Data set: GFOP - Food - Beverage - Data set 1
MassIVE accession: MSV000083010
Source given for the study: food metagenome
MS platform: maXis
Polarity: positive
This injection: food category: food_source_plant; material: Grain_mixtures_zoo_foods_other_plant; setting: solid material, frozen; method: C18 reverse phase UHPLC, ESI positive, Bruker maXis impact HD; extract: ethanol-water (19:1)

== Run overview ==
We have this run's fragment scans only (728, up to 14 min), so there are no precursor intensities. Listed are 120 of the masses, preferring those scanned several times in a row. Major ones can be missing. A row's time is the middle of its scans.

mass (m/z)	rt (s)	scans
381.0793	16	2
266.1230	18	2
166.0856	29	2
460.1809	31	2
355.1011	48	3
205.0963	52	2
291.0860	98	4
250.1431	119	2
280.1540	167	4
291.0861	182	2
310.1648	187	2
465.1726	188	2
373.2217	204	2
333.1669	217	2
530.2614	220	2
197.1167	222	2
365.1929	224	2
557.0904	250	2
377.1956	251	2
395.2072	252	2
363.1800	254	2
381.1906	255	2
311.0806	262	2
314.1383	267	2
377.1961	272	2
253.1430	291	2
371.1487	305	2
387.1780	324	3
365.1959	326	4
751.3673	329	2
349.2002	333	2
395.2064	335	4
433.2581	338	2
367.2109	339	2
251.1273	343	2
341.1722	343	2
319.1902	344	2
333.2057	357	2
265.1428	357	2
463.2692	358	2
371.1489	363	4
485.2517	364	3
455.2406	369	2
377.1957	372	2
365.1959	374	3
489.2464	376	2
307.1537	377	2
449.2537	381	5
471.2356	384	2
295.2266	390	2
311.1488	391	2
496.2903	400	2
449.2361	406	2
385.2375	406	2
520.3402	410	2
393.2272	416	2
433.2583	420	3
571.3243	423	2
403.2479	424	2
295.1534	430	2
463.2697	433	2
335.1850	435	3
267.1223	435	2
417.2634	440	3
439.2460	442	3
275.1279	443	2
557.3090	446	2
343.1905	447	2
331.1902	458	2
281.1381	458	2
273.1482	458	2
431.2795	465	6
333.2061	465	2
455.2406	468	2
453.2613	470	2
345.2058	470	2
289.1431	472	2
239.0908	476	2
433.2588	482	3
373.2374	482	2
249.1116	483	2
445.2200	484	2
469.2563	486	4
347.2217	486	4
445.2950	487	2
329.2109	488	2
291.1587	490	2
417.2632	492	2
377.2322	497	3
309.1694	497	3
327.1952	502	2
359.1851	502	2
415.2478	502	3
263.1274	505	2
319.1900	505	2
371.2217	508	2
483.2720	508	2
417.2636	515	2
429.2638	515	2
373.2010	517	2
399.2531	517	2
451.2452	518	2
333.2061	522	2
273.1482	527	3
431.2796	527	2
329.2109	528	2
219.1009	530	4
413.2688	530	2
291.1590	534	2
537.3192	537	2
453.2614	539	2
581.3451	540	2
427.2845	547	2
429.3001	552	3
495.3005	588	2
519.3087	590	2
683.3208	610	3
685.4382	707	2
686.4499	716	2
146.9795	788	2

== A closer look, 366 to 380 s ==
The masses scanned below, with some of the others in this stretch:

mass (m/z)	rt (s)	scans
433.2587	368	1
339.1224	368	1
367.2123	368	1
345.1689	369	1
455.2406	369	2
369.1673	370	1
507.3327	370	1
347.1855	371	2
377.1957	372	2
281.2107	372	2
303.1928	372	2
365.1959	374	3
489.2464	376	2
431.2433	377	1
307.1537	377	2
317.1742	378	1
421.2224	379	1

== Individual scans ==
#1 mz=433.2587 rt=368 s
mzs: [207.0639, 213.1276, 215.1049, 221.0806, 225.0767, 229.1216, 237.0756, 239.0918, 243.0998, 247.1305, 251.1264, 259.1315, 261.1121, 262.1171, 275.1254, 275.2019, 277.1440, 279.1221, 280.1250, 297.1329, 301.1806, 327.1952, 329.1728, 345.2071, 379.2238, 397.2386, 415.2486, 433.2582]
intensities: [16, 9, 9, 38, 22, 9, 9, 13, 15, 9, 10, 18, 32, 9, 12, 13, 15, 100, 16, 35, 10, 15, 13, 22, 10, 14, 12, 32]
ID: Likely formula C25H36O6 ([M+H]+, ion C25H37O6+). Estimated probability 0.80.
Peak formulas, by exact mass:
  m/z 433.2582 C25H37O6+ precursor
  m/z 415.2486 C25H35O5+ (H2O lost)
  m/z 397.2386 C25H33O4+ (2 H2O lost)
  m/z 379.2238 C25H31O3+ (3 H2O lost)
  m/z 345.2071 C21H29O4+ (C4H8O2 lost)
  m/z 329.1728 C20H25O4+
  m/z 327.1952 C21H27O3+
  m/z 301.1806 C19H25O3+
  m/z 297.1329 C15H21O6+
  m/z 279.1221 C15H19O5+
  m/z 277.1440 C16H21O4+
  m/z 275.1254 C16H19O4+
  m/z 261.1121 C15H17O4+
  m/z 259.1315 C16H19O3+
  m/z 251.1264 C14H19O4+
  m/z 247.1305 C15H19O3+
  m/z 243.0998 C15H15O3+
  m/z 239.0918 C12H15O5+
  m/z 237.0756 C12H13O5+
  m/z 229.1216 C15H17O2+
  m/z 221.0806 C12H13O4+
  m/z 215.1049 C14H15O2+
  m/z 213.1276 C15H17O+
  m/z 207.0639 C11H11O4+

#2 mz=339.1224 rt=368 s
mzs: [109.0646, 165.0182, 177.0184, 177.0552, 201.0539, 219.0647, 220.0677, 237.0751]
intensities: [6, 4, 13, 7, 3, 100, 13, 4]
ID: Likely formula C20H18O5 ([M+H]+, ion C20H19O5+). Estimated probability 0.99.
Peak formulas, by exact mass:
  m/z 219.0647 C12H11O4+
  m/z 177.0552 C10H9O3+
  m/z 177.0184 C9H5O4+
  m/z 165.0182 C8H5O4+
  m/z 109.0646 C7H9O+
Structure candidates for C20H18O5 [M+H]+, most likely first:
  8% CC1(C)C=Cc2c(cc(O)c(C(=O)C=Cc3ccc(O)cc3)c2O)O1
  4% CC1(C)C=Cc2c(cc(O)c3c2OC(c2ccc(O)cc2)CC3=O)O1
  88% not listed

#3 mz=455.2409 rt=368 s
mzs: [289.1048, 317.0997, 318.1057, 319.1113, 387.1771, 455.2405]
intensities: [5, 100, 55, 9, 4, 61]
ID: Comes out with scan 1, and the two masses fit one molecule, C25H36O6, as [M+H]+ there and [M+Na]+ here. That would make the ion C25H36NaO6+.

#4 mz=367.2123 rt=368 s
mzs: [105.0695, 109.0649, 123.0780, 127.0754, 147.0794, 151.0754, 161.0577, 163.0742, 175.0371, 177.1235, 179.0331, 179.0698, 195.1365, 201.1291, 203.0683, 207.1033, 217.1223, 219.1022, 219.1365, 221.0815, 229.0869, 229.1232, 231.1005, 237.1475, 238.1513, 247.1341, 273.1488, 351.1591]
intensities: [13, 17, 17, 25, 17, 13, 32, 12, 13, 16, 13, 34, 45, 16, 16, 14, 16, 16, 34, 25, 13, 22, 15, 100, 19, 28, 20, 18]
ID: Likely formula C20H30O6 ([M+H]+, ion C20H31O6+). Estimated probability 0.71.
Peak formulas, by exact mass:
  m/z 273.1488 C17H21O3+
  m/z 237.1475 C14H21O3+
  m/z 221.0815 C12H13O4+
  m/z 219.1365 C14H19O2+
  m/z 219.1022 C13H15O3+
  m/z 217.1223 C14H17O2+
  m/z 195.1365 C12H19O2+
  m/z 179.0698 C10H11O3+
  m/z 179.0331 C9H7O4+
  m/z 175.0371 C10H7O3+
  m/z 163.0742 C10H11O2+
  m/z 161.0577 C10H9O2+
  m/z 151.0754 C9H11O2+
  m/z 147.0794 C10H11O+
  m/z 127.0754 C7H11O2+
  m/z 109.0649 C7H9O+
  m/z 105.0695 C8H9+

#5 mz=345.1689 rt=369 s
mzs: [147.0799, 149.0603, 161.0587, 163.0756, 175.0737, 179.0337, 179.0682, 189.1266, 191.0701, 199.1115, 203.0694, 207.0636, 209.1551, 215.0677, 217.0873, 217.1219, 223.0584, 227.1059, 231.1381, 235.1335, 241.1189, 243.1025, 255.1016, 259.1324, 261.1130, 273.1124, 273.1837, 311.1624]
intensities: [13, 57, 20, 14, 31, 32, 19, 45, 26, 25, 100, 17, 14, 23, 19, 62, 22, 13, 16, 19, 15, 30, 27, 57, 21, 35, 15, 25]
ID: Composition C20H25O5+; not identified further. Estimated probability 0.94.
Peak formulas, by exact mass:
  m/z 273.1837 C18H25O2+ (C2O3 lost)
  m/z 273.1124 C16H17O4+ (C4H8O lost)
  m/z 261.1130 C15H17O4+ (C5H8O lost)
  m/z 259.1324 C16H19O3+ (C4H6O2 lost)
  m/z 255.1016 C16H15O3+ (C4H10O2 lost)
  m/z 243.1025 C15H15O3+
  m/z 235.1335 C14H19O3+
  m/z 231.1381 C15H19O2+
  m/z 227.1059 C15H15O2+
  m/z 223.0584 C11H11O5+
  m/z 217.1219 C14H17O2+
  m/z 215.0677 C13H11O3+
  m/z 207.0636 C11H11O4+
  m/z 203.0694 C12H11O3+
  m/z 199.1115 C14H15O+
  m/z 191.0701 C11H11O3+
  m/z 189.1266 C13H17O+
  m/z 179.0682 C10H11O3+
  m/z 179.0337 C9H7O4+
  m/z 175.0737 C11H11O2+
  m/z 163.0756 C10H11O2+
  m/z 161.0587 C10H9O2+
  m/z 149.0603 C9H9O2+
  m/z 147.0799 C10H11O+

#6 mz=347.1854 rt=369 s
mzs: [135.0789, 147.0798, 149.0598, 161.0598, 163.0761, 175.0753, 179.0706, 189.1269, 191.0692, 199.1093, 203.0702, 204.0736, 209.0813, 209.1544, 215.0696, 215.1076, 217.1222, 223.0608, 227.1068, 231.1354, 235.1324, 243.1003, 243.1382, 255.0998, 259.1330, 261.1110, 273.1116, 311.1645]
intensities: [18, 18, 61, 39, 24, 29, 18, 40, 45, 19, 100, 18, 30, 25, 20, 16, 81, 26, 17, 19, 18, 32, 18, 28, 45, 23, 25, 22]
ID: Composition C20H27O5+; not identified further. Estimated probability 1.00.
Peak formulas, by exact mass:
  m/z 311.1645 C20H23O3+ (2 H2O lost)
  m/z 273.1116 C16H17O4+ (C4H10O lost)
  m/z 261.1110 C15H17O4+ (C5H10O lost)
  m/z 259.1330 C16H19O3+ (C4H8O2 lost)
  m/z 243.1382 C16H19O2+
  m/z 243.1003 C15H15O3+
  m/z 235.1324 C14H19O3+
  m/z 231.1354 C15H19O2+
  m/z 227.1068 C15H15O2+
  m/z 223.0608 C11H11O5+
  m/z 217.1222 C14H17O2+
  m/z 215.0696 C13H11O3+
  m/z 209.0813 C11H13O4+
  m/z 203.0702 C12H11O3+
  m/z 199.1093 C14H15O+
  m/z 191.0692 C11H11O3+
  m/z 189.1269 C13H17O+
  m/z 179.0706 C10H11O3+
  m/z 175.0753 C11H11O2+
  m/z 161.0598 C10H9O2+
  m/z 149.0598 C9H9O2+
  m/z 147.0798 C10H11O+
  m/z 135.0789 C9H11O+

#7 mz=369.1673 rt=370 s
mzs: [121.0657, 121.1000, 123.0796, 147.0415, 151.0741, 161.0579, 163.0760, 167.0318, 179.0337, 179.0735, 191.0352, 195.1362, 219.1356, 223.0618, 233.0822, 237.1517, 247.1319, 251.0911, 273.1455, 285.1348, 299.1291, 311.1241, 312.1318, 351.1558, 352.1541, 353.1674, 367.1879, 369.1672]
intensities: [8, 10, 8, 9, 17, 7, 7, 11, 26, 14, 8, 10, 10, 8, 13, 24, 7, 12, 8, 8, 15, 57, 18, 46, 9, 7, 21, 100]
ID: Ion formula probably C20H26NaO5+. Estimated probability 0.57.
Peak formulas, by exact mass:
  m/z 369.1672 C20H26NaO5+ precursor
  m/z 351.1558 C20H24NaO4+ (H2O lost)
  m/z 251.0911 C13H15O5+
  m/z 247.1319 C15H19O3+
  m/z 179.0337 C9H7O4+
  m/z 163.0760 C10H11O2+
  m/z 151.0741 C9H11O2+
  m/z 147.0415 C7H8NaO2+
  m/z 123.0796 C8H11O+
  m/z 121.1000 C9H13+
Structure candidates for C20H26O5 [M+Na]+, most likely first:
  12% CC(=O)CC(O)CC(=O)C1OC(=O)C(C)CCCCc2ccccc21
  6% CC(=O)CC(O)CC(=O)C1OC(=O)CCCCCCc2ccccc21
  82% not listed

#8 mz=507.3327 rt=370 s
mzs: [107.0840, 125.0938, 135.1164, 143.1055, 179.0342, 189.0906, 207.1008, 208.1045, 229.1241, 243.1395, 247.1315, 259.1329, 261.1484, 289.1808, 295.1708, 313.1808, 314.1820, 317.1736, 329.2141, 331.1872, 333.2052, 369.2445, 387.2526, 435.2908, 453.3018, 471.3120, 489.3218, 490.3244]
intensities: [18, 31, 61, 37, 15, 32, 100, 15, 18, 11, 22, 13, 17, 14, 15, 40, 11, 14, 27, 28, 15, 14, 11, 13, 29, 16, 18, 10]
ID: Ion formula probably C29H47O7+. Estimated probability 0.51.
Peak formulas, by exact mass:
  m/z 489.3218 C29H45O6+ (H2O lost)
  m/z 471.3120 C29H43O5+ (2 H2O lost)
  m/z 435.2908 C29H39O3+
  m/z 387.2526 C24H35O4+
  m/z 333.2052 C20H29O4+
  m/z 331.1872 C20H27O4+
  m/z 317.1736 C19H25O4+
  m/z 289.1808 C18H25O3+
  m/z 261.1484 C16H21O3+
  m/z 259.1329 C16H19O3+
  m/z 247.1315 C15H19O3+
  m/z 207.1008 C12H15O3+
  m/z 189.0906 C12H13O2+
  m/z 179.0342 C9H7O4+
  m/z 143.1055 C8H15O2+
  m/z 135.1164 C10H15+
  m/z 107.0840 C8H11+

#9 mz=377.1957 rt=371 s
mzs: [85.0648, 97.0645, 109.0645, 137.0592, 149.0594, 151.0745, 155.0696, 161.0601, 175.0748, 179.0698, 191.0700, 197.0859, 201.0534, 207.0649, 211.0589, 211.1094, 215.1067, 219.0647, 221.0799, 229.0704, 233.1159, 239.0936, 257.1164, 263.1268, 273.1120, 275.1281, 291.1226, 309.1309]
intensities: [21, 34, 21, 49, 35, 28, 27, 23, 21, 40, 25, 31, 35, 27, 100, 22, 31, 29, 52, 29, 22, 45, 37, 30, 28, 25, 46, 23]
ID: Likely formula C21H28O6 ([M+H]+, ion C21H29O6+). Estimated probability 0.81.
Peak formulas, by exact mass:
  m/z 309.1309 C16H21O6+ (C5H8 lost)
  m/z 291.1226 C16H19O5+ (C5H10O lost)
  m/z 275.1281 C16H19O4+
  m/z 273.1120 C16H17O4+
  m/z 263.1268 C15H19O4+
  m/z 257.1164 C16H17O3+
  m/z 233.1159 C14H17O3+
  m/z 229.0704 C10H13O6+
  m/z 221.0799 C12H13O4+
  m/z 219.0647 C12H11O4+
  m/z 215.1067 C14H15O2+
  m/z 211.1094 C15H15O+
  m/z 211.0589 C10H11O5+
  m/z 207.0649 C11H11O4+
  m/z 201.0534 C12H9O3+
  m/z 191.0700 C11H11O3+
  m/z 179.0698 C10H11O3+
  m/z 175.0748 C11H11O2+
  m/z 161.0601 C10H9O2+
  m/z 155.0696 C8H11O3+
  m/z 151.0745 C9H11O2+
  m/z 149.0594 C9H9O2+
  m/z 137.0592 C8H9O2+
  m/z 109.0645 C7H9O+
  m/z 97.0645 C6H9O+
  m/z 85.0648 C5H9O+

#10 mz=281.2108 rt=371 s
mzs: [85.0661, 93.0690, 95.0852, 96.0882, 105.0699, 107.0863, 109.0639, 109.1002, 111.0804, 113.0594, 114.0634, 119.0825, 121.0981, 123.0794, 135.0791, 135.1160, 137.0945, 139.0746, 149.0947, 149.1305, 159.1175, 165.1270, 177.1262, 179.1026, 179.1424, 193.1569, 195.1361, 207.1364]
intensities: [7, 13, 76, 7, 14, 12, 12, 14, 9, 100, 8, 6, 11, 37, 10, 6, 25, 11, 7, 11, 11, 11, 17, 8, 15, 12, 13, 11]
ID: Composition C17H29O3+; not identified further. Estimated probability 0.98.
Peak formulas, by exact mass:
  m/z 207.1364 C13H19O2+ (C4H10O lost)
  m/z 195.1361 C12H19O2+ (C5H10O lost)
  m/z 193.1569 C13H21O+ (C4H8O2 lost)
  m/z 179.1424 C12H19O+
  m/z 177.1262 C12H17O+
  m/z 165.1270 C11H17O+
  m/z 149.1305 C11H17+
  m/z 149.0947 C10H13O+
  m/z 139.0746 C8H11O2+
  m/z 137.0945 C9H13O+
  m/z 135.1160 C10H15+
  m/z 135.0791 C9H11O+
  m/z 123.0794 C8H11O+
  m/z 113.0594 C6H9O2+
  m/z 111.0804 C7H11O+
  m/z 109.1002 C8H13+
  m/z 109.0639 C7H9O+
  m/z 107.0863 C8H11+
  m/z 105.0699 C8H9+
  m/z 95.0852 C7H11+
  m/z 93.0690 C7H9+

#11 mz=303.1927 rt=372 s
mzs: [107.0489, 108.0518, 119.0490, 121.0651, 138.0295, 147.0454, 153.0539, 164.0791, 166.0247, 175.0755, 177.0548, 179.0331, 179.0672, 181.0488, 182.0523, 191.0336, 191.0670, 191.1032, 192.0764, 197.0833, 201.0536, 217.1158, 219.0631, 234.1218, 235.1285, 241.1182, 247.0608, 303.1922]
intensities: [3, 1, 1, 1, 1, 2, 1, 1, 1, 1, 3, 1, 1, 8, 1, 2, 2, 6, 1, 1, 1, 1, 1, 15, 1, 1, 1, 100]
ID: Likely formula C17H28O3 ([M+Na]+, ion C17H28NaO3+). Estimated probability 0.79.
Peak formulas, by exact mass:
  m/z 303.1922 C17H28NaO3+ precursor
  m/z 235.1285 C12H20NaO3+ (C5H8 lost)
  m/z 191.1032 C10H16NaO2+
  m/z 191.0670 C9H12NaO3+
  m/z 179.0672 C8H12NaO3+
  m/z 153.0539 C8H9O3+
  m/z 121.0651 C8H9O+
  m/z 107.0489 C7H7O+

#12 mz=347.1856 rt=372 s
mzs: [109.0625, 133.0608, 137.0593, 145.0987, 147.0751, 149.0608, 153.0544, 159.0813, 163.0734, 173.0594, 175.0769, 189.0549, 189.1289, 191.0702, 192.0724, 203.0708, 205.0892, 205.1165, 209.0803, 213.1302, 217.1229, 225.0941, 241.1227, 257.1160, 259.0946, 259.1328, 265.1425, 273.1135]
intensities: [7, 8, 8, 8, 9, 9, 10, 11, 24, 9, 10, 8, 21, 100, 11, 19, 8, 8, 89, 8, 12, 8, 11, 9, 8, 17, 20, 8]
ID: Composition C20H27O5+; not identified further. Estimated probability 0.98.
Peak formulas, by exact mass:
  m/z 265.1425 C15H21O4+ (C5H6O lost)
  m/z 259.1328 C16H19O3+ (C4H8O2 lost)
  m/z 259.0946 C15H15O4+ (C5H12O lost)
  m/z 257.1160 C16H17O3+ (C4H10O2 lost)
  m/z 241.1227 C16H17O2+
  m/z 217.1229 C14H17O2+
  m/z 209.0803 C11H13O4+
  m/z 203.0708 C12H11O3+
  m/z 191.0702 C11H11O3+
  m/z 189.0549 C11H9O3+
  m/z 173.0594 C11H9O2+
  m/z 163.0734 C10H11O2+
  m/z 153.0544 C8H9O3+
  m/z 137.0593 C8H9O2+
Structure candidates, most likely first:
  8% CC(C)=CCC1=C2OC(C)(C)CC3OC23C(=O)C(C(=O)C(C)C)=C1O as [M+H]+
  7% CC(C)=CCC1(O)C(=O)C(C(=O)C(C)C)=C(O)C2=C1OC(C)(C)C(O)C2 as [M+H-H2O]+
  85% not listed

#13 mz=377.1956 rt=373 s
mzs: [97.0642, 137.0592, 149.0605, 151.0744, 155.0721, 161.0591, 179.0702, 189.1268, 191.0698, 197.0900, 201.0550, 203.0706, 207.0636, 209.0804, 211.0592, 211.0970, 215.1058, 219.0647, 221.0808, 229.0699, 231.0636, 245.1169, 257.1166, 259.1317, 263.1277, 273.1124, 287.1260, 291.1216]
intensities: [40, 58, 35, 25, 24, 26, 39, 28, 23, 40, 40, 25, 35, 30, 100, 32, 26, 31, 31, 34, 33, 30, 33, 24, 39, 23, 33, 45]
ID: Likely formula C21H28O6 ([M+H]+, ion C21H29O6+). Estimated probability 0.80.
Peak formulas, by exact mass:
  m/z 291.1216 C16H19O5+ (C5H10O lost)
  m/z 287.1260 C17H19O4+ (C4H10O2 lost)
  m/z 273.1124 C16H17O4+
  m/z 263.1277 C15H19O4+
  m/z 259.1317 C16H19O3+
  m/z 257.1166 C16H17O3+
  m/z 245.1169 C15H17O3+
  m/z 231.0636 C13H11O4+
  m/z 229.0699 C10H13O6+
  m/z 221.0808 C12H13O4+
  m/z 219.0647 C12H11O4+
  m/z 215.1058 C14H15O2+
  m/z 211.0970 C11H15O4+
  m/z 211.0592 C10H11O5+
  m/z 209.0804 C11H13O4+
  m/z 207.0636 C11H11O4+
  m/z 203.0706 C12H11O3+
  m/z 201.0550 C12H9O3+
  m/z 191.0698 C11H11O3+
  m/z 189.1268 C13H17O+
  m/z 179.0702 C10H11O3+
  m/z 161.0591 C10H9O2+
  m/z 151.0744 C9H11O2+
  m/z 137.0592 C8H9O2+
  m/z 97.0642 C6H9O+

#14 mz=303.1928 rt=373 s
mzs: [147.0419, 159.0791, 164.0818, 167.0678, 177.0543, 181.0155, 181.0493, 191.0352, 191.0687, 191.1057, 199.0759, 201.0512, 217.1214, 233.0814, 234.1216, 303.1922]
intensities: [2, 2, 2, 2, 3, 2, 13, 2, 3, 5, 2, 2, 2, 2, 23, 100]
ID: Likely formula C17H28O3 ([M+Na]+, ion C17H28NaO3+). Estimated probability 0.82.
Peak formulas, by exact mass:
  m/z 303.1922 C17H28NaO3+ precursor
  m/z 191.1057 C12H15O2+
  m/z 167.0678 C7H12NaO3+
  m/z 159.0791 C11H11O+
  m/z 147.0419 C7H8NaO2+

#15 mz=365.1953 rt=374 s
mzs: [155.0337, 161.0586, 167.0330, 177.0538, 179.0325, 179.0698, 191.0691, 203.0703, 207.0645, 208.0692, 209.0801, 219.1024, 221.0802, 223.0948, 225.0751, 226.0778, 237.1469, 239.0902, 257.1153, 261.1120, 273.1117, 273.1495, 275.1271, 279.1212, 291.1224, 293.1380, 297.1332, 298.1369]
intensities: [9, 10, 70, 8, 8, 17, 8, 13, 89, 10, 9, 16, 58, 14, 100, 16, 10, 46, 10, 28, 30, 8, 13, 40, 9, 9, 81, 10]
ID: Likely formula C20H28O6 ([M+H]+, ion C20H29O6+). Estimated probability 0.95.
Peak formulas, by exact mass:
  m/z 297.1332 C15H21O6+ (C5H8 lost)
  m/z 293.1380 C16H21O5+ (C4H8O lost)
  m/z 291.1224 C16H19O5+ (C4H10O lost)
  m/z 279.1212 C15H19O5+ (C5H10O lost)
  m/z 275.1271 C16H19O4+ (C4H10O2 lost)
  m/z 273.1495 C17H21O3+ (C3H8O3 lost)
  m/z 261.1120 C15H17O4+
  m/z 239.0902 C12H15O5+
  m/z 237.1469 C14H21O3+
  m/z 225.0751 C11H13O5+
  m/z 223.0948 C12H15O4+
  m/z 221.0802 C12H13O4+
  m/z 219.1024 C13H15O3+
  m/z 209.0801 C11H13O4+
  m/z 207.0645 C11H11O4+
  m/z 203.0703 C12H11O3+
  m/z 191.0691 C11H11O3+
  m/z 179.0698 C10H11O3+
  m/z 179.0325 C9H7O4+
  m/z 177.0538 C10H9O3+
  m/z 167.0330 C8H7O4+
  m/z 161.0586 C10H9O2+
  m/z 155.0337 C7H7O4+
Structure candidates for C20H28O6 [M+H]+, most likely first:
  18% CC(C)=CCC1(O)C(=O)C(C(=O)C(C)C)=C(O)C2=C1OC(C(C)(C)O)C2
  8% CC(C)=CCC1(O)C(=O)C(C(=O)C(C)C)=C(O)C2=C1OC(C)(C)C(O)C2
  74% not listed

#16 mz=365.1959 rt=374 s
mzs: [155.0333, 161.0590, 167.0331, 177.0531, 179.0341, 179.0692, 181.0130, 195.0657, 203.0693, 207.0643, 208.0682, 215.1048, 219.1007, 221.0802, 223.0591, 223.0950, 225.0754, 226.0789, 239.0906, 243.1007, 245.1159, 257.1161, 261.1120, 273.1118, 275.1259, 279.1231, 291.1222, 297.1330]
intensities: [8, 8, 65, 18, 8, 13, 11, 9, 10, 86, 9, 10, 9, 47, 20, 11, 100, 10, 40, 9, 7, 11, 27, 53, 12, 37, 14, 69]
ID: Likely formula C20H28O6 ([M+H]+, ion C20H29O6+). Estimated probability 0.95.
Peak formulas, by exact mass:
  m/z 297.1330 C15H21O6+ (C5H8 lost)
  m/z 291.1222 C16H19O5+ (C4H10O lost)
  m/z 279.1231 C15H19O5+ (C5H10O lost)
  m/z 275.1259 C16H19O4+ (C4H10O2 lost)
  m/z 261.1120 C15H17O4+
  m/z 245.1159 C15H17O3+
  m/z 239.0906 C12H15O5+
  m/z 225.0754 C11H13O5+
  m/z 223.0950 C12H15O4+
  m/z 223.0591 C11H11O5+
  m/z 221.0802 C12H13O4+
  m/z 219.1007 C13H15O3+
  m/z 215.1048 C14H15O2+
  m/z 207.0643 C11H11O4+
  m/z 203.0693 C12H11O3+
  m/z 195.0657 C10H11O4+
  m/z 181.0130 C8H5O5+
  m/z 179.0692 C10H11O3+
  m/z 179.0341 C9H7O4+
  m/z 177.0531 C10H9O3+
  m/z 167.0331 C8H7O4+
  m/z 161.0590 C10H9O2+
  m/z 155.0333 C7H7O4+
Structure candidates for C20H28O6 [M+H]+, most likely first:
  18% CC(C)=CCC1(O)C(=O)C(C(=O)C(C)C)=C(O)C2=C1OC(C(C)(C)O)C2
  8% CC(C)=CCC1(O)C(=O)C(C(=O)C(C)C)=C(O)C2=C1OC(C)(C)C(O)C2
  74% not listed

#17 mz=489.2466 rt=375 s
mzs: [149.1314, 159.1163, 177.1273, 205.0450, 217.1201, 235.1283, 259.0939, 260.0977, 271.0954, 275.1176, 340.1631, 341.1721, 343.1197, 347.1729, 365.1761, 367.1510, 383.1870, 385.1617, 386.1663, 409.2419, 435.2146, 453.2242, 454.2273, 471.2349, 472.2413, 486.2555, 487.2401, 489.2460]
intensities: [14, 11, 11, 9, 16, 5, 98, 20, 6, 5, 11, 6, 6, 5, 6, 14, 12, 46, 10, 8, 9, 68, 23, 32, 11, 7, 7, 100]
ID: Likely formula C25H38O8 ([M+Na]+, ion C25H38NaO8+). Estimated probability 0.72.
Peak formulas, by exact mass:
  m/z 471.2349 C25H36NaO7+ (H2O lost)
  m/z 365.1761 C23H25O4+
  m/z 341.1721 C19H26NaO4+
  m/z 235.1283 C12H20NaO3+
  m/z 205.0450 C9H10NaO4+
  m/z 177.1273 C12H17O+
  m/z 159.1163 C12H15+
  m/z 149.1314 C11H17+

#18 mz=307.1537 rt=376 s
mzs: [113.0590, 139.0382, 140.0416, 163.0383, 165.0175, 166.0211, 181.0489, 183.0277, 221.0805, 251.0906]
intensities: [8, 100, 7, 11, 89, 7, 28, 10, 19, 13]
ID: Likely formula C17H22O5 ([M+H]+, ion C17H23O5+). Estimated probability 0.98.
Peak formulas, by exact mass:
  m/z 251.0906 C13H15O5+ (C4H8 lost)
  m/z 221.0805 C12H13O4+ (C5H10O lost)
  m/z 183.0277 C8H7O5+
  m/z 181.0489 C9H9O4+
  m/z 165.0175 C8H5O4+
  m/z 163.0383 C9H7O3+
  m/z 139.0382 C7H7O3+
  m/z 113.0590 C6H9O2+

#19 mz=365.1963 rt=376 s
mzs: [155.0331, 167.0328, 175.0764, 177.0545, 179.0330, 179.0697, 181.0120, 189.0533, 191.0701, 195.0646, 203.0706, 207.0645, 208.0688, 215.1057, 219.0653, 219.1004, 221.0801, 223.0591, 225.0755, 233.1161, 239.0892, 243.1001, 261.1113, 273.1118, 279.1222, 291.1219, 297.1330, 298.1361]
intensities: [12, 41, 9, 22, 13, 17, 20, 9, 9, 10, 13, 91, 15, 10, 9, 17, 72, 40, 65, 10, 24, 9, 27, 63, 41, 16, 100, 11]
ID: Likely formula C20H28O6 ([M+H]+, ion C20H29O6+). Estimated probability 0.94.
Peak formulas, by exact mass:
  m/z 297.1330 C15H21O6+ (C5H8 lost)
  m/z 291.1219 C16H19O5+ (C4H10O lost)
  m/z 279.1222 C15H19O5+ (C5H10O lost)
  m/z 261.1113 C15H17O4+
  m/z 239.0892 C12H15O5+
  m/z 233.1161 C14H17O3+
  m/z 225.0755 C11H13O5+
  m/z 223.0591 C11H11O5+
  m/z 221.0801 C12H13O4+
  m/z 219.1004 C13H15O3+
  m/z 219.0653 C12H11O4+
  m/z 215.1057 C14H15O2+
  m/z 207.0645 C11H11O4+
  m/z 203.0706 C12H11O3+
  m/z 195.0646 C10H11O4+
  m/z 191.0701 C11H11O3+
  m/z 189.0533 C11H9O3+
  m/z 181.0120 C8H5O5+
  m/z 179.0697 C10H11O3+
  m/z 179.0330 C9H7O4+
  m/z 177.0545 C10H9O3+
  m/z 167.0328 C8H7O4+
  m/z 155.0331 C7H7O4+
Structure candidates for C20H28O6 [M+H]+, most likely first:
  18% CC(C)=CCC1(O)C(=O)C(C(=O)C(C)C)=C(O)C2=C1OC(C(C)(C)O)C2
  8% CC(C)=CCC1(O)C(=O)C(C(=O)C(C)C)=C(O)C2=C1OC(C)(C)C(O)C2
  74% not listed

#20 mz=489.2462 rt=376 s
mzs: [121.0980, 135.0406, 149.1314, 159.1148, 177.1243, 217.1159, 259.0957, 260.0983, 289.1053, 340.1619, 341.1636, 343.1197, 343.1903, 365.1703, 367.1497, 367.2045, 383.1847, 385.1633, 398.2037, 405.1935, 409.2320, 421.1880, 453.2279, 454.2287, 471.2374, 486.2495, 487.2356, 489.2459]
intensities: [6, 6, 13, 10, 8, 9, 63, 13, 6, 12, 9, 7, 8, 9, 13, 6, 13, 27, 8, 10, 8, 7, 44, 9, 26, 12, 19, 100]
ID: Ion formula probably C25H38NaO8+. A better scan would help confirm this.

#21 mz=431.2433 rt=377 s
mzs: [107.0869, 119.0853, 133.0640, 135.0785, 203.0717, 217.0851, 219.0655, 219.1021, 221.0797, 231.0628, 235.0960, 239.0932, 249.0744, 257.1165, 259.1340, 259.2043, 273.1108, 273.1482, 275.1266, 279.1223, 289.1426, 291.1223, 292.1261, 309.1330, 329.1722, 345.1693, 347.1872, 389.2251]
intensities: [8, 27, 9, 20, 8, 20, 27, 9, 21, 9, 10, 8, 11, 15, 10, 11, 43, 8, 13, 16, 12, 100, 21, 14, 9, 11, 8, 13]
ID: Ion formula probably C25H35O6+. This ion alone may not settle the call. Estimated probability 0.89.
Peak formulas, by exact mass:
  m/z 345.1693 C20H25O5+ (C5H10O lost)
  m/z 329.1722 C20H25O4+
  m/z 309.1330 C16H21O6+
  m/z 291.1223 C16H19O5+
  m/z 289.1426 C17H21O4+
  m/z 279.1223 C15H19O5+
  m/z 275.1266 C16H19O4+
  m/z 273.1482 C17H21O3+
  m/z 273.1108 C16H17O4+
  m/z 259.2043 C18H27O+
  m/z 257.1165 C16H17O3+
  m/z 249.0744 C13H13O5+
  m/z 235.0960 C13H15O4+
  m/z 231.0628 C13H11O4+
  m/z 221.0797 C12H13O4+
  m/z 219.1021 C13H15O3+
  m/z 219.0655 C12H11O4+
  m/z 217.0851 C13H13O3+
  m/z 135.0785 C9H11O+
  m/z 133.0640 C9H9O+
  m/z 119.0853 C9H11+

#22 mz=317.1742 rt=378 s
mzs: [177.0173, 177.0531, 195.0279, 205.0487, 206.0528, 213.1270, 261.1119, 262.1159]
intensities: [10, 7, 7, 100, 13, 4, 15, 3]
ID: Likely formula C19H24O4 ([M+H]+, ion C19H25O4+). Estimated probability 0.75.
Peak formulas, by exact mass:
  m/z 261.1119 C15H17O4+ (C4H8 lost)
  m/z 205.0487 C11H9O4+
  m/z 177.0531 C10H9O3+
  m/z 177.0173 C9H5O4+

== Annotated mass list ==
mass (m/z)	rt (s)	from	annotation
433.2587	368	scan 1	probably C25H36O6 [M+H]+
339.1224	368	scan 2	probably C20H18O5 [M+H]+
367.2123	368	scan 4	probably C20H30O6 [M+H]+
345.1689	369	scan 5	C20H25O5+
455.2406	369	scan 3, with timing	probably [M+Na]+ of the molecule that gives 433.2587 (C25H36O6)
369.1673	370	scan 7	tentatively C20H26NaO5+
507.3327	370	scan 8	tentatively C29H47O7+
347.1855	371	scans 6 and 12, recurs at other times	C20H27O5+ (perhaps background, or a peak's tail)
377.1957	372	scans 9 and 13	probably C21H28O6 [M+H]+
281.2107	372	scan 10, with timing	probably [M+H]+ of the molecule that gives 303.1928 (C17H28O3)
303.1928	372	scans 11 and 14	probably C17H28O3 [M+Na]+
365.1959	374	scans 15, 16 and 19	probably C20H28O6 [M+H]+
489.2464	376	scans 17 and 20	probably C25H38O8 [M+Na]+
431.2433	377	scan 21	tentatively C25H35O6+
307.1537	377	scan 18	probably C17H22O5 [M+H]+
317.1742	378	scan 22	probably C19H24O4 [M+H]+
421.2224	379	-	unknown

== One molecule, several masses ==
- At 368 s, 2 masses probably come from one molecule, C25H36O6: 433.2587 [M+H]+ and 455.2406 [M+Na]+.
- At 372 s, 2 masses probably come from one molecule, C17H28O3: 303.1928 [M+Na]+ and 281.2107 [M+H]+.